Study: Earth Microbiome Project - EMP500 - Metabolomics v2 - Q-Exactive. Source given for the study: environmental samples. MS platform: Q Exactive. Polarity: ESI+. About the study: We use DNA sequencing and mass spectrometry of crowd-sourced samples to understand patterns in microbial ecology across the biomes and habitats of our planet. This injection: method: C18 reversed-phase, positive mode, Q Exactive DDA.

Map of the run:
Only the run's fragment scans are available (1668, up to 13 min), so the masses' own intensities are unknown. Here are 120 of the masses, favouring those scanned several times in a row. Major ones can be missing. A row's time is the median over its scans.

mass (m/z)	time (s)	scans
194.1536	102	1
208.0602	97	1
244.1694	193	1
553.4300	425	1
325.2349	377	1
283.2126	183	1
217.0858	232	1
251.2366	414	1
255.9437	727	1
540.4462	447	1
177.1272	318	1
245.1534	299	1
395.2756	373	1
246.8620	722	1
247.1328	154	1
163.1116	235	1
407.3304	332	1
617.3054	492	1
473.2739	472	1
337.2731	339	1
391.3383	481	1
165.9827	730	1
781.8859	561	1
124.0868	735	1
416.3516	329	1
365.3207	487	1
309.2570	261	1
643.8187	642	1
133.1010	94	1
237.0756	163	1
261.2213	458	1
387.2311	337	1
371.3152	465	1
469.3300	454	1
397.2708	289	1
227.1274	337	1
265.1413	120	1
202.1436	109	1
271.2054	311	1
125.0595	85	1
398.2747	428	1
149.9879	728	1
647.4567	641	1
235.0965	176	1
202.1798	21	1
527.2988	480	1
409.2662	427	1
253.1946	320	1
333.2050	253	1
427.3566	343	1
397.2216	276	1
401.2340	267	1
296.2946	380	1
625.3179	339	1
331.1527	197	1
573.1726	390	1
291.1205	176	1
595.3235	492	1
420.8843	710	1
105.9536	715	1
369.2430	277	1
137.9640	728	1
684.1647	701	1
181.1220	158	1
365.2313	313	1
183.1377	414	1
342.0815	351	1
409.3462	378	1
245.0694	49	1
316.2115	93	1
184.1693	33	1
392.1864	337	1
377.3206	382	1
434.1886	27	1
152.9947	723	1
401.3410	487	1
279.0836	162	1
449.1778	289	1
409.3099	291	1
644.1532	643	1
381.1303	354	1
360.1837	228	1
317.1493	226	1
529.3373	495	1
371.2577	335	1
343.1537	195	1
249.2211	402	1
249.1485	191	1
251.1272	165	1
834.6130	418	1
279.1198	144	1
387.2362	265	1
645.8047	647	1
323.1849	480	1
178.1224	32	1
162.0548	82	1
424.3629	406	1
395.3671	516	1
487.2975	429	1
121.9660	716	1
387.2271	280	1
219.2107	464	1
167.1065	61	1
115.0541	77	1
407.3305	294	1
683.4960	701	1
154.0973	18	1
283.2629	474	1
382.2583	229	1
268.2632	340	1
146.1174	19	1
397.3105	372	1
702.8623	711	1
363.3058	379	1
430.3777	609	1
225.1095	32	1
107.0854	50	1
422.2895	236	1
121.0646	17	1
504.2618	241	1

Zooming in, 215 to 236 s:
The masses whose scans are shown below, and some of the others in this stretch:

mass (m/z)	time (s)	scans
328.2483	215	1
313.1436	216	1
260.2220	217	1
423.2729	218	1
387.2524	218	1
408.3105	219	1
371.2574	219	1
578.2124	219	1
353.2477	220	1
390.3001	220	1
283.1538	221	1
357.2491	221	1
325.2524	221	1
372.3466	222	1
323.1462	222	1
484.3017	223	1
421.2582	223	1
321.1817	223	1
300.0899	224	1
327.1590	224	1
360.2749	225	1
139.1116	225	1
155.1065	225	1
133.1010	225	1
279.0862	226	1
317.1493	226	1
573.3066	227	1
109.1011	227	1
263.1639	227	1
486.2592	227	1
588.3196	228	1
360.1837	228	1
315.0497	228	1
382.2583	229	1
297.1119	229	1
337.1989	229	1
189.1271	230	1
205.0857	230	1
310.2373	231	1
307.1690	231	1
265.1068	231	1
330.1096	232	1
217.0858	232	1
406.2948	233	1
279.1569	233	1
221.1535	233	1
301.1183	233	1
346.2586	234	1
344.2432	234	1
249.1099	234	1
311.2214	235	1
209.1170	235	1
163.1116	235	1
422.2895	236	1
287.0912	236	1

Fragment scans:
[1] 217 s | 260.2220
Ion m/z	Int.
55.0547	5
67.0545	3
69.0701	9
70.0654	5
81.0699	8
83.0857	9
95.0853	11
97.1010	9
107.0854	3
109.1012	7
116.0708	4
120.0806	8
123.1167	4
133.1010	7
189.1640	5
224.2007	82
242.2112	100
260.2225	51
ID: C14H30NO3+; most likely C14H29NO3 as [M+H]+. No structure assigned. Estimated probability 0.97. Likely class: Fatty Acyls.
Peak assignments: 260.2225 C14H30NO3+ precursor; 242.2112 C14H28NO2+ (H2O lost); 224.2007 C14H26NO+ (2 H2O lost); 189.1640 C14H21+; 120.0806 C8H10N+; 109.1012 C8H13+; 97.1010 C7H13+ (C7H17NO3 lost); 95.0853 C7H11+; 83.0857 C6H11+ (C8H19NO3 lost); 81.0699 C6H9+; 70.0654 C4H8N+ (C10H22O3 lost); 69.0701 C5H9+ (C9H21NO3 lost); 55.0547 C4H7+

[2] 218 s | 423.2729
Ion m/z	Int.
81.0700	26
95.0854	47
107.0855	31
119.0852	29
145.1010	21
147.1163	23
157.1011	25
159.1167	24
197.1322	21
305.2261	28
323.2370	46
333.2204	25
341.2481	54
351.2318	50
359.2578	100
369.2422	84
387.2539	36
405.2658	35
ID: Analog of 3a-7,12-diketo-cholanic-acid (CC(CCC(=O)O)C1CCC2C3C(=O)CC4CC(O)CCC4(C)C3CC(=O)C12C); mass difference +18.0106, +H2O. 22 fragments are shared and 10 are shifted. Ion formula C24H39O6+. The formula is firmer than the structure.
Peak assignments: 369.2422 C24H33O3+ (3 H2O lost); 359.2578 C23H35O3+ (CH2O2 + H2O lost); 351.2318 C24H31O2+; 341.2481 C23H33O2+; 323.2370 C23H31O+; 305.2261 C23H29+; 197.1322 C15H17+; 159.1167 C12H15+; 157.1011 C12H13+; 147.1163 C11H15+; 145.1010 C11H13+; 119.0852 C9H11+; 107.0855 C8H11+; 95.0854 C7H11+

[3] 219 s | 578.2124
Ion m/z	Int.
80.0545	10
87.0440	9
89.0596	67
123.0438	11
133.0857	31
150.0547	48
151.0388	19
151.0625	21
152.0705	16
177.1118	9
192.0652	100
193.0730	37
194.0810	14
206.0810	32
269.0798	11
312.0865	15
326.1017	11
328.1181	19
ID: Tentatively CC(=O)NCCc1ccc2c(c1)OC(c1ccc3c(c1)OC(NC(C)=O)C(c1ccc(O)c(O)c1)O3)C(NC(C)=O)O2 or a related isomer (C30H31N3O9, [M+H]+). Estimated probability 0.51.
Peak assignments: 328.1181 C18H18NO5+; 326.1017 C18H16NO5+; 312.0865 C17H14NO5+; 269.0798 C16H13O4+; 206.0810 C11H12NO3+; 194.0810 C10H12NO3+; 193.0730 C10H11NO3+•; 192.0652 C10H10NO3+; 177.1118 C8H17O4+; 152.0705 C8H10NO2+; 151.0625 C8H9NO2+•; 151.0388 C8H7O3+; 150.0547 C8H8NO2+; 123.0438 C7H7O2+; 89.0596 C4H9O2+; 87.0440 C4H7O2+
Structure candidates for C30H31N3O9 [M+H]+, most likely first: CC(=O)NCCc1ccc2c(c1)OC(NC(C)=O)C(c1ccc3c(c1)OC(NC(C)=O)C(c1ccc(O)c(O)c1)O3)O2 11%; CC(=O)NCCc1ccc2c(c1)OC(c1ccc3c(c1)OC(NC(C)=O)C(c1ccc(O)c(O)c1)O3)C(NC(C)=O)O2 11%; CC(=O)NCCc1ccc2c(c1)OC(c1ccc3c(c1)OC(c1ccc(O)c(O)c1)C(NC(C)=O)O3)C(NC(C)=O)O2 11%; CC(=O)NCCc1ccc2c(c1)OC(NC(C)=O)C(c1ccc3c(c1)OC(c1ccc(O)c(O)c1)C(NC(C)=O)O3)O2 10%; something else 57%

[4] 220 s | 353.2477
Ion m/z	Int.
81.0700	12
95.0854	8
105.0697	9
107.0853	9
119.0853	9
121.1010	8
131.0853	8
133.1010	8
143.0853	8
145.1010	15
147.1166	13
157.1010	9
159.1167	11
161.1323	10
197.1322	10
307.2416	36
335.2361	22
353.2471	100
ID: Composition C24H33O2+; not identified further. Estimated probability 1.00. Likely class: Steroids and steroid derivatives.
Peak assignments: 353.2471 C24H33O2+ precursor; 335.2361 C24H31O+ (H2O lost); 307.2416 C23H31+ (CH2O2 lost); 197.1322 C15H17+ (C9H16O2 lost); 161.1323 C12H17+ (C12H16O2 lost); 159.1167 C12H15+ (C12H18O2 lost); 157.1010 C12H13+ (C12H20O2 lost); 147.1166 C11H15+; 145.1010 C11H13+; 143.0853 C11H11+; 131.0853 C10H11+; 119.0853 C9H11+; 107.0853 C8H11+; 105.0697 C8H9+; 95.0854 C7H11+; 81.0700 C6H9+

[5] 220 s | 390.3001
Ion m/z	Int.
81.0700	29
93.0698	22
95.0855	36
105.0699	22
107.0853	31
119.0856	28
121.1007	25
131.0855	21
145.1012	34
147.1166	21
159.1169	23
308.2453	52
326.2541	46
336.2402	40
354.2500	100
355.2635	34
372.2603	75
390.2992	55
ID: Ion formula probably C24H40NO3+. Estimated probability 0.68.
Peak assignments: 390.2992 C24H40NO3+ precursor; 355.2635 C24H35O2+ (H2O + NH3 lost); 159.1169 C12H15+; 147.1166 C11H15+; 145.1012 C11H13+; 131.0855 C10H11+; 119.0856 C9H11+; 107.0853 C8H11+; 105.0699 C8H9+; 95.0855 C7H11+; 93.0698 C7H9+; 81.0700 C6H9+

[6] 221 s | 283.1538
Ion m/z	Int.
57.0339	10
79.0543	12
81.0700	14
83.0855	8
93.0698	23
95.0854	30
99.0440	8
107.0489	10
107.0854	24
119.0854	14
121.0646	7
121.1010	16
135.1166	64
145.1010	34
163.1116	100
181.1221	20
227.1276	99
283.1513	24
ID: C15H23O5+; most likely C15H22O5 as [M+H]+. No structure assigned. Estimated probability 0.81.
Peak assignments: 283.1513 C15H23O5+ precursor; 227.1276 C12H19O4+ (C3H4O lost); 181.1221 C11H17O2+ (C4H6O3 lost); 163.1116 C11H15O+ (C4H8O4 lost); 145.1010 C11H13+ (C4H10O5 lost); 135.1166 C10H15+ (C5H8O5 lost); 121.0646 C8H9O+ (C7H14O4 lost); 119.0854 C9H11+ (C6H12O5 lost); 107.0854 C8H11+ (C7H12O5 lost); 107.0489 C7H7O+ (C8H16O4 lost); 99.0440 C5H7O2+ (C10H16O3 lost); 95.0854 C7H11+ (C8H12O5 lost); 93.0698 C7H9+ (C8H14O5 lost); 83.0855 C6H11+; 81.0700 C6H9+; 79.0543 C6H7+; 57.0339 C3H5O+

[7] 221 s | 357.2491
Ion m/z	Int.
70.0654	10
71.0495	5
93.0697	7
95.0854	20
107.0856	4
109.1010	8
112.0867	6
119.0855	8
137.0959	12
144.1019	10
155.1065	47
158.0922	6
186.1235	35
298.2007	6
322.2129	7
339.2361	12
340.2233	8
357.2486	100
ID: C17H33N4O4+; most likely C17H32N4O4 as [M+H]+. No structure assigned. Estimated probability 0.94. Likely class: Carboxylic acids and derivatives.
Peak assignments: 357.2486 C17H33N4O4+ precursor; 340.2233 C17H30N3O4+ (NH3 lost); 322.2129 C17H28N3O3+ (H2O + NH3 lost); 298.2007 C16H28NO4+ (CH5N3 lost); 186.1235 C8H16N3O2+ (C9H17NO2 lost); 158.0922 C6H12N3O2+ (C11H21NO2 lost); 155.1065 C9H15O2+; 144.1019 C7H14NO2+; 137.0959 C9H13O+; 119.0855 C9H11+; 112.0867 C5H10N3+; 109.1010 C8H13+; 107.0856 C8H11+; 95.0854 C7H11+; 93.0697 C7H9+; 71.0495 C4H7O+; 70.0654 C4H8N+

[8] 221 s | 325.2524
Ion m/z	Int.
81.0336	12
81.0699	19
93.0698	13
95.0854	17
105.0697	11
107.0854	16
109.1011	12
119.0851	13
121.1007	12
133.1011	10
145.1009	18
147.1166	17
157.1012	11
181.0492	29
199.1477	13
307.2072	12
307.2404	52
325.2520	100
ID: Ion formula probably C23H33O+. Estimated probability 0.80.
Peak assignments: 325.2520 C23H33O+ precursor; 199.1477 C15H19+ (C8H14O lost); 157.1012 C12H13+ (C11H20O lost); 147.1166 C11H15+ (C12H18O lost); 145.1009 C11H13+ (C12H20O lost); 119.0851 C9H11+; 109.1011 C8H13+; 107.0854 C8H11+; 105.0697 C8H9+; 95.0854 C7H11+; 93.0698 C7H9+; 81.0699 C6H9+; 81.0336 C5H5O+

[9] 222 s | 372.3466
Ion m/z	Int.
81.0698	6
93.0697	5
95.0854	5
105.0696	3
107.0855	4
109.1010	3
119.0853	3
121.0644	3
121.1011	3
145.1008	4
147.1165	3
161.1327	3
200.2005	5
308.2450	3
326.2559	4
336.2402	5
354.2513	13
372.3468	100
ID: By mass alone: 161.1327 C12H17+, 147.1165 C11H15+, 145.1008 C11H13+, 121.0644 C8H9O+, 119.0853 C9H11+, 109.1010 C8H13+, 107.0855 C8H11+, 105.0696 C8H9+, 95.0854 C7H11+, 93.0697 C7H9+, 81.0698 C6H9+. No formula scored well. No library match.

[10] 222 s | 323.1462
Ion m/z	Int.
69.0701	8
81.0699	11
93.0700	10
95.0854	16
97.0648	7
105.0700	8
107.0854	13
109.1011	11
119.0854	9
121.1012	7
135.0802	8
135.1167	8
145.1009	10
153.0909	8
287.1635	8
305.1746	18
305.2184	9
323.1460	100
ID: Ion formula probably C15H24NaO6+. Another ion of the same compound would help confirm this. Estimated probability 0.84.
Peak assignments: 323.1460 C15H24NaO6+ precursor; 153.0909 C9H13O2+ (C6H11NaO4 lost); 145.1009 C11H13+; 135.1167 C10H15+ (C5H9NaO6 lost); 135.0802 C9H11O+ (C6H13NaO5 lost); 119.0854 C9H11+; 109.1011 C8H13+; 107.0854 C8H11+; 105.0700 C8H9+; 97.0648 C6H9O+; 95.0854 C7H11+; 93.0700 C7H9+; 81.0699 C6H9+; 69.0701 C5H9+

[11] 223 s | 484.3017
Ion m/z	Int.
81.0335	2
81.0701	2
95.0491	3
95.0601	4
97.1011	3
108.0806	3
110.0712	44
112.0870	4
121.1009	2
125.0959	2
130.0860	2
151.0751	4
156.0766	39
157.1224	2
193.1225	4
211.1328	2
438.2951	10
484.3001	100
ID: C24H42N3O7+; most likely C24H41N3O7 as [M+H]+. No structure assigned. Estimated probability 0.78. Likely class: Carboxylic acids and derivatives.
Peak assignments: 484.3001 C24H42N3O7+ precursor; 438.2951 C23H40N3O5+ (CH2O2 lost); 211.1328 C12H19O3+; 193.1225 C12H17O2+; 157.1224 C9H17O2+; 156.0766 C6H10N3O2+; 151.0751 C9H11O2+; 130.0860 C6H12NO2+; 125.0959 C8H13O+; 112.0870 C5H10N3+; 110.0712 C5H8N3+; 108.0806 C7H10N+; 97.1011 C7H13+; 95.0601 C5H7N2+; 95.0491 C6H7O+; 81.0701 C6H9+; 81.0335 C5H5O+
Structure candidates for C24H41N3O7 [M+H]+, most likely first: CC(CCCCCCCCCC(=O)NC(Cc1cnc[nH]1)C(=O)O)OC1OC(C)C(O)CC1O (in silico) 11%; something else 89%

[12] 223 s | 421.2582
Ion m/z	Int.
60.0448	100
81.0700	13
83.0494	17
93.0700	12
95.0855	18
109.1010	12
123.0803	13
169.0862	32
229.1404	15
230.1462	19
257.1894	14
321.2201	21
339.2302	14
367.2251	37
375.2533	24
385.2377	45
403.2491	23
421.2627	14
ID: Composition C24H37O6+; not identified further. Estimated probability 0.94.
Peak assignments: 421.2627 C24H37O6+ precursor; 385.2377 C24H33O4+ (2 H2O lost); 375.2533 C23H35O4+ (CH2O2 lost); 321.2201 C23H29O+; 257.1894 C18H25O+ (C6H12O5 lost); 169.0862 C9H13O3+; 123.0803 C8H11O+; 109.1010 C8H13+; 95.0855 C7H11+; 93.0700 C7H9+; 83.0494 C5H7O+; 81.0700 C6H9+

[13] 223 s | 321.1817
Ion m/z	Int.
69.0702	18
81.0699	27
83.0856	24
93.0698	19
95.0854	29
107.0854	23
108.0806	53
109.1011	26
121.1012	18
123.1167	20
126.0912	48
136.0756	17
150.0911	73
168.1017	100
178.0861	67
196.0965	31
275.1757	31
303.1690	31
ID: Ion formula probably C17H25N2O4+. A better scan would help confirm this. Estimated probability 0.60.
Peak assignments: 275.1757 C16H23N2O2+ (CH2O2 lost); 196.0965 C10H14NO3+ (C7H11NO lost); 178.0861 C10H12NO2+ (C7H13NO2 lost); 168.1017 C9H14NO2+ (C8H11NO2 lost); 150.0911 C9H12NO+ (C8H13NO3 lost); 136.0756 C8H10NO+ (C9H15NO3 lost); 126.0912 C7H12NO+ (C10H13NO3 lost); 123.1167 C9H15+ (C8H10N2O4 lost); 109.1011 C8H13+; 108.0806 C7H10N+; 107.0854 C8H11+; 95.0854 C7H11+; 93.0698 C7H9+; 83.0856 C6H11+; 81.0699 C6H9+; 69.0702 C5H9+

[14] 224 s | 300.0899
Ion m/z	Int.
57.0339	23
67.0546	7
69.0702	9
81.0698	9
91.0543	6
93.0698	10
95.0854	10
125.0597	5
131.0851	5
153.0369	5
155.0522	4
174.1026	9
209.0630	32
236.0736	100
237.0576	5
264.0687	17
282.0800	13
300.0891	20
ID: Ion formula probably C13H18NO5S+. Estimated probability 0.55.
Peak assignments: 300.0891 C13H18NO5S+ precursor; 282.0800 C13H16NO4S+ (H2O lost); 264.0687 C13H14NO3S+ (2 H2O lost); 237.0576 C12H13O3S+ (CH5NO2 lost); 236.0736 C12H14NO2S+ (CH2O2 + H2O lost); 209.0630 C11H13O2S+ (C2H5NO3 lost); 155.0522 C8H11OS+ (C5H7NO4 lost); 153.0369 C8H9OS+ (C5H9NO4 lost); 131.0851 C10H11+ (C3H7NO5S lost); 125.0597 C7H9O2+ (C6H9NO3S lost); 95.0854 C7H11+; 93.0698 C7H9+; 91.0543 C7H7+; 81.0698 C6H9+; 69.0702 C5H9+; 67.0546 C5H7+; 57.0339 C3H5O+

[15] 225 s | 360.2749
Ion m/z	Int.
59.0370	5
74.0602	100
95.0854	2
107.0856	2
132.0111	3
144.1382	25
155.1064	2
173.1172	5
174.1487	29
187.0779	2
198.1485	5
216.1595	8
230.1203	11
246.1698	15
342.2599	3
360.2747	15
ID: Ion formula probably C19H38NO5+. A better scan would help confirm this. Estimated probability 0.81.
Peak assignments: 360.2747 C19H38NO5+ precursor; 246.1698 C12H24NO4+ (C7H14O lost); 216.1595 C11H22NO3+ (C8H16O2 lost); 198.1485 C11H20NO2+ (C8H18O3 lost); 174.1487 C9H20NO2+ (C10H18O3 lost); 173.1172 C9H17O3+ (C10H21NO2 lost); 144.1382 C8H18NO+; 74.0602 C3H8NO+

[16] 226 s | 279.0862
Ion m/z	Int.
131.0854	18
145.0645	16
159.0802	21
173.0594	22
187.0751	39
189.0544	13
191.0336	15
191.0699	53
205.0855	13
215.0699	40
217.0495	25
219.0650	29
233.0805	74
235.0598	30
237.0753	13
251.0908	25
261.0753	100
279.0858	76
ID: Composition C14H15O6+; not identified further. Estimated probability 1.00.
Peak assignments: 279.0858 C14H15O6+ precursor; 261.0753 C14H13O5+ (H2O lost); 251.0908 C13H15O5+ (CO lost); 237.0753 C12H13O5+ (C2H2O lost); 235.0598 C12H11O5+ (C2H4O lost); 233.0805 C13H13O4+ (CH2O2 lost); 219.0650 C12H11O4+ (C2H4O2 lost); 217.0495 C12H9O4+ (C2H6O2 lost); 215.0699 C13H11O3+ (CH2O2 + H2O lost); 205.0855 C12H13O3+ (C2H2O3 lost); 191.0699 C11H11O3+ (C3H4O3 lost); 191.0336 C10H7O4+ (C4H8O2 lost); 189.0544 C11H9O3+ (C3H6O3 lost); 187.0751 C12H11O2+ (C2H4O4 lost); 173.0594 C11H9O2+ (C3H6O4 lost); 159.0802 C11H11O+ (C3H4O5 lost); 145.0645 C10H9O+ (C4H6O5 lost); 131.0854 C10H11+ (C4H4O6 lost)

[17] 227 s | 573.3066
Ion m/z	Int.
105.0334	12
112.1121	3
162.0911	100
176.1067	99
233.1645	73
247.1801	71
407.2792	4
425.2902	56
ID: Ion formula probably C33H41N4O5+. Another ion of the same compound would help confirm this. Estimated probability 0.85.
Peak assignments: 425.2902 C25H37N4O2+ (C8H4O3 lost); 247.1801 C15H23N2O+; 233.1645 C14H21N2O+; 176.1067 C11H14NO+; 162.0911 C10H12NO+; 105.0334 C7H5O+

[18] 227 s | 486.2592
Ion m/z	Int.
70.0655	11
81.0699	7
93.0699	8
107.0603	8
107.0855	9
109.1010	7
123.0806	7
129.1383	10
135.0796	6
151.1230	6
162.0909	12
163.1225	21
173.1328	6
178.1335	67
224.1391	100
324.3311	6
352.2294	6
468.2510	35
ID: Ion formula probably C26H36N3O6+. Estimated probability 0.74.
Peak assignments: 224.1391 C11H18N3O2+; 178.1335 C10H16N3+; 173.1328 C13H17+; 163.1225 C10H15N2+; 162.0909 C10H12NO+; 151.1230 C9H15N2+; 135.0796 C9H11O+; 129.1383 C7H17N2+; 123.0806 C8H11O+; 109.1010 C8H13+; 107.0855 C8H11+; 107.0603 C6H7N2+; 93.0699 C7H9+; 81.0699 C6H9+; 70.0655 C4H8N+

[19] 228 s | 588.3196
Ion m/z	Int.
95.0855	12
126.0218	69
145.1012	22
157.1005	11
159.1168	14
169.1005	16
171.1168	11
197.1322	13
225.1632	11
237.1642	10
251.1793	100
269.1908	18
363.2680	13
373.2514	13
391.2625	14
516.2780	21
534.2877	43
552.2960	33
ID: Ion formula probably C29H50NO9S+. Estimated probability 0.77. Likely class: Steroids and steroid derivatives.
Peak assignments: 534.2877 C29H44NO6S+ (3 H2O lost); 516.2780 C29H42NO5S+; 391.2625 C27H35O2+; 373.2514 C27H33O+; 363.2680 C26H35O+; 251.1793 C19H23+; 237.1642 C18H21+; 225.1632 C17H21+; 197.1322 C15H17+; 171.1168 C13H15+; 169.1005 C13H13+; 159.1168 C12H15+; 157.1005 C12H13+; 145.1012 C11H13+; 126.0218 C2H8NO3S+; 95.0855 C7H11+

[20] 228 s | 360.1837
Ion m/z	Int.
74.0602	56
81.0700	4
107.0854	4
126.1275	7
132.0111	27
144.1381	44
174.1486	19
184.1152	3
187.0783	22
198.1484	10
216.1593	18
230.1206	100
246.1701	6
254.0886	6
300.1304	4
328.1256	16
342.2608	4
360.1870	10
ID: Ion formula probably C17H30NO5S+. Estimated probability 0.55.
Peak assignments: 360.1870 C17H30NO5S+ precursor; 246.1701 C12H24NO4+ (C5H6OS lost); 230.1206 C11H20NO2S+ (C6H10O3 lost); 216.1593 C11H22NO3+ (C6H8O2S lost); 198.1484 C11H20NO2+ (C6H10O3S lost); 187.0783 C9H15O2S+ (C8H15NO3 lost); 174.1486 C9H20NO2+ (C8H10O3S lost); 144.1381 C8H18NO+; 132.0111 C4H6NO2S+; 126.1275 C8H16N+; 74.0602 C3H8NO+

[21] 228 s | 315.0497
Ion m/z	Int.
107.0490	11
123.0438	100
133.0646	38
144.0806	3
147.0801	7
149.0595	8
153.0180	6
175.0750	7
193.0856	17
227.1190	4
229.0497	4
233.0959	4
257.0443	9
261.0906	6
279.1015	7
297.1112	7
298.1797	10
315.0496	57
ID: Ion formula probably C16H11O7+.

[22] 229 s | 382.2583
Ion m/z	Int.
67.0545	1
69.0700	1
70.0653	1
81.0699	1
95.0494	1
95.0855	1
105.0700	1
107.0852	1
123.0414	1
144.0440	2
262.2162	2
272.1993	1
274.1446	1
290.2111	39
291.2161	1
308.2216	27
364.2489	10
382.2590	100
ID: C21H36NO5+; most likely C21H35NO5 as [M+H]+. No structure assigned. Estimated probability 0.76.
Peak assignments: 382.2590 C21H36NO5+ precursor; 364.2489 C21H34NO4+ (H2O lost); 308.2216 C18H30NO3+ (C3H6O2 lost); 290.2111 C18H28NO2+ (C3H8O3 lost); 262.2162 C17H28NO+ (C4H8O4 lost); 144.0440 C9H6NO+

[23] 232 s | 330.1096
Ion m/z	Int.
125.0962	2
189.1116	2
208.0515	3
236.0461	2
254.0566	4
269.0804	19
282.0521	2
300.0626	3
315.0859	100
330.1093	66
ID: Likely metal adduct ion. Estimated probability 0.59.

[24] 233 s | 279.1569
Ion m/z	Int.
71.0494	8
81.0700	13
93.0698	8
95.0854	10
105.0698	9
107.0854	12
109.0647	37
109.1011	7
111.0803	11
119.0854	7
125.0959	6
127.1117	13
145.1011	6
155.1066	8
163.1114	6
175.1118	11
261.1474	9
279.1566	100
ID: Ion formula probably C14H24NaO4+. Another ion of the same compound would help confirm this. Estimated probability 0.79.
Peak assignments: 279.1566 C14H24NaO4+ precursor; 175.1118 C12H15O+; 163.1114 C11H15O+; 155.1066 C9H15O2+ (C5H9NaO2 lost); 145.1011 C11H13+; 127.1117 C8H15O+ (C6H9NaO3 lost); 125.0959 C8H13O+ (C6H11NaO3 lost); 119.0854 C9H11+; 111.0803 C7H11O+ (C7H13NaO3 lost); 109.1011 C8H13+ (C6H11NaO4 lost); 109.0647 C7H9O+ (C7H15NaO3 lost); 107.0854 C8H11+ (C6H13NaO4 lost); 105.0698 C8H9+; 95.0854 C7H11+ (C7H13NaO4 lost); 93.0698 C7H9+ (C7H15NaO4 lost); 81.0700 C6H9+ (C8H15NaO4 lost); 71.0494 C4H7O+

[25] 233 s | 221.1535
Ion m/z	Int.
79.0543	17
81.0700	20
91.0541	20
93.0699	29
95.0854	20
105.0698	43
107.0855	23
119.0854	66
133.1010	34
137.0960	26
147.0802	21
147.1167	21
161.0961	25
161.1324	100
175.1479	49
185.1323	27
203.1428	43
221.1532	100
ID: A weak lead: FA 14:3;O, C14H22O3, [M+H-H2O]+. Estimated probability 0.55.
Peak assignments: 221.1532 C14H21O2+ precursor; 203.1428 C14H19O+ (H2O lost); 185.1323 C14H17+ (2 H2O lost); 175.1479 C13H19+ (CH2O2 lost); 161.1324 C12H17+ (C2H4O2 lost); 161.0961 C11H13O+ (C3H8O lost); 147.1167 C11H15+ (C3H6O2 lost); 147.0802 C10H11O+ (C4H10O lost); 137.0960 C9H13O+ (C5H8O lost); 119.0854 C9H11+ (C5H10O2 lost); 107.0855 C8H11+ (C6H10O2 lost); 105.0698 C8H9+ (C6H12O2 lost); 95.0854 C7H11+ (C7H10O2 lost); 93.0699 C7H9+ (C7H12O2 lost); 91.0541 C7H7+ (C7H14O2 lost); 81.0700 C6H9+ (C8H12O2 lost); 79.0543 C6H7+ (C8H14O2 lost)

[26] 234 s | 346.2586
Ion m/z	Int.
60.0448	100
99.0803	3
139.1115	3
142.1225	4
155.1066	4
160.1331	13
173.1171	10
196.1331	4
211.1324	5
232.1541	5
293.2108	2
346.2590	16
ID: Ion formula probably C18H36NO5+. Another ion of the same compound would help confirm this. Estimated probability 0.83.
Peak assignments: 346.2590 C18H36NO5+ precursor; 232.1541 C11H22NO4+ (C7H14O lost); 173.1171 C9H17O3+ (C9H19NO2 lost); 160.1331 C8H18NO2+ (C10H18O3 lost); 155.1066 C9H15O2+ (C9H21NO3 lost); 142.1225 C8H16NO+; 60.0448 C2H6NO+

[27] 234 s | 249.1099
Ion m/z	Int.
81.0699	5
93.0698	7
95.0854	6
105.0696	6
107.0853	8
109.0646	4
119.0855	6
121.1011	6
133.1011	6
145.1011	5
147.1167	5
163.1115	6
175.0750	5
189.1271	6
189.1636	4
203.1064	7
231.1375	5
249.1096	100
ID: C12H18NaO4+; most likely C12H18O4 as [M+Na]+. No structure assigned. Estimated probability 0.91.
Peak assignments: 249.1096 C12H18NaO4+ precursor; 175.0750 C11H11O2+; 163.1115 C11H15O+ (CH3NaO3 lost); 147.1167 C11H15+ (CH3NaO4 lost); 145.1011 C11H13+; 119.0855 C9H11+ (C3H7NaO4 lost); 109.0646 C7H9O+ (C5H9NaO3 lost); 107.0853 C8H11+ (C4H7NaO4 lost); 105.0696 C8H9+ (C4H9NaO4 lost); 95.0854 C7H11+ (C5H7NaO4 lost); 93.0698 C7H9+ (C5H9NaO4 lost); 81.0699 C6H9+ (C6H9NaO4 lost)

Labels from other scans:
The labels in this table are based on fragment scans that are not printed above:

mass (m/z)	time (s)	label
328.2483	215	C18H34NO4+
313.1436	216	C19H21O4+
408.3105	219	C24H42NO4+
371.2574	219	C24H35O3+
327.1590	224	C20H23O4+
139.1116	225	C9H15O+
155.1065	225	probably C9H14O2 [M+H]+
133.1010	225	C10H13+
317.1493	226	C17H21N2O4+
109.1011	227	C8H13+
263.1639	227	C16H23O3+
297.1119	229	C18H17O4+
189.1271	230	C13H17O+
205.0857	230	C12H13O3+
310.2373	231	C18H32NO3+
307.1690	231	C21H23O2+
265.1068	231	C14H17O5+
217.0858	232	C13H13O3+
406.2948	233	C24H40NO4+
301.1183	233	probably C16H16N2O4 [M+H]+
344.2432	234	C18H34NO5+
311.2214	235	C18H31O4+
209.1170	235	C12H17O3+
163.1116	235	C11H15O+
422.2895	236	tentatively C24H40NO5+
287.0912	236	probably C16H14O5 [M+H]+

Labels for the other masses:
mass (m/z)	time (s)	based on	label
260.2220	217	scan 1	probably C14H29NO3 [M+H]+
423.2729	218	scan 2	C24H39O6+
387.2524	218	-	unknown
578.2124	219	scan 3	tentatively CC(=O)NCCc1ccc2c(c1)OC(c1ccc3c(c1)OC(NC(C)=O)C(c1ccc(O)c(O)c1)O3)C(NC(C)=O)O2 or an isomer, C30H31N3O9 [M+H]+
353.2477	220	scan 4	C24H33O2+
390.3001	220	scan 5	tentatively C24H40NO3+
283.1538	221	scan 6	probably C15H22O5 [M+H]+
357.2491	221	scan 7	probably C17H32N4O4 [M+H]+
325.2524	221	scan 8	tentatively C23H33O+
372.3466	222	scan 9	unknown
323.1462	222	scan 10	tentatively C15H24NaO6+
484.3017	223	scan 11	probably C24H41N3O7 [M+H]+
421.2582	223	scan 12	C24H37O6+
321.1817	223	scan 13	tentatively C17H25N2O4+
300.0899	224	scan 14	tentatively C13H18NO5S+
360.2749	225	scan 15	tentatively C19H38NO5+
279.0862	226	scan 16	C14H15O6+
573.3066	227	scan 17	tentatively C33H41N4O5+
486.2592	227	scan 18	tentatively C26H36N3O6+
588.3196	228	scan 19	tentatively C29H50NO9S+
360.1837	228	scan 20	tentatively C17H30NO5S+
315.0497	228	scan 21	tentatively C16H11O7+
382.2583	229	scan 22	probably C21H35NO5 [M+H]+
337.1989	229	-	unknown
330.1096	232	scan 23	probably a metal adduct ion
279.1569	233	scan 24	tentatively C14H24NaO4+
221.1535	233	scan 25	tentatively FA 14:3;O, C14H22O3 [M+H-H2O]+
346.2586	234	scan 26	tentatively C18H36NO5+
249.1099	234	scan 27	probably C12H18O4 [M+Na]+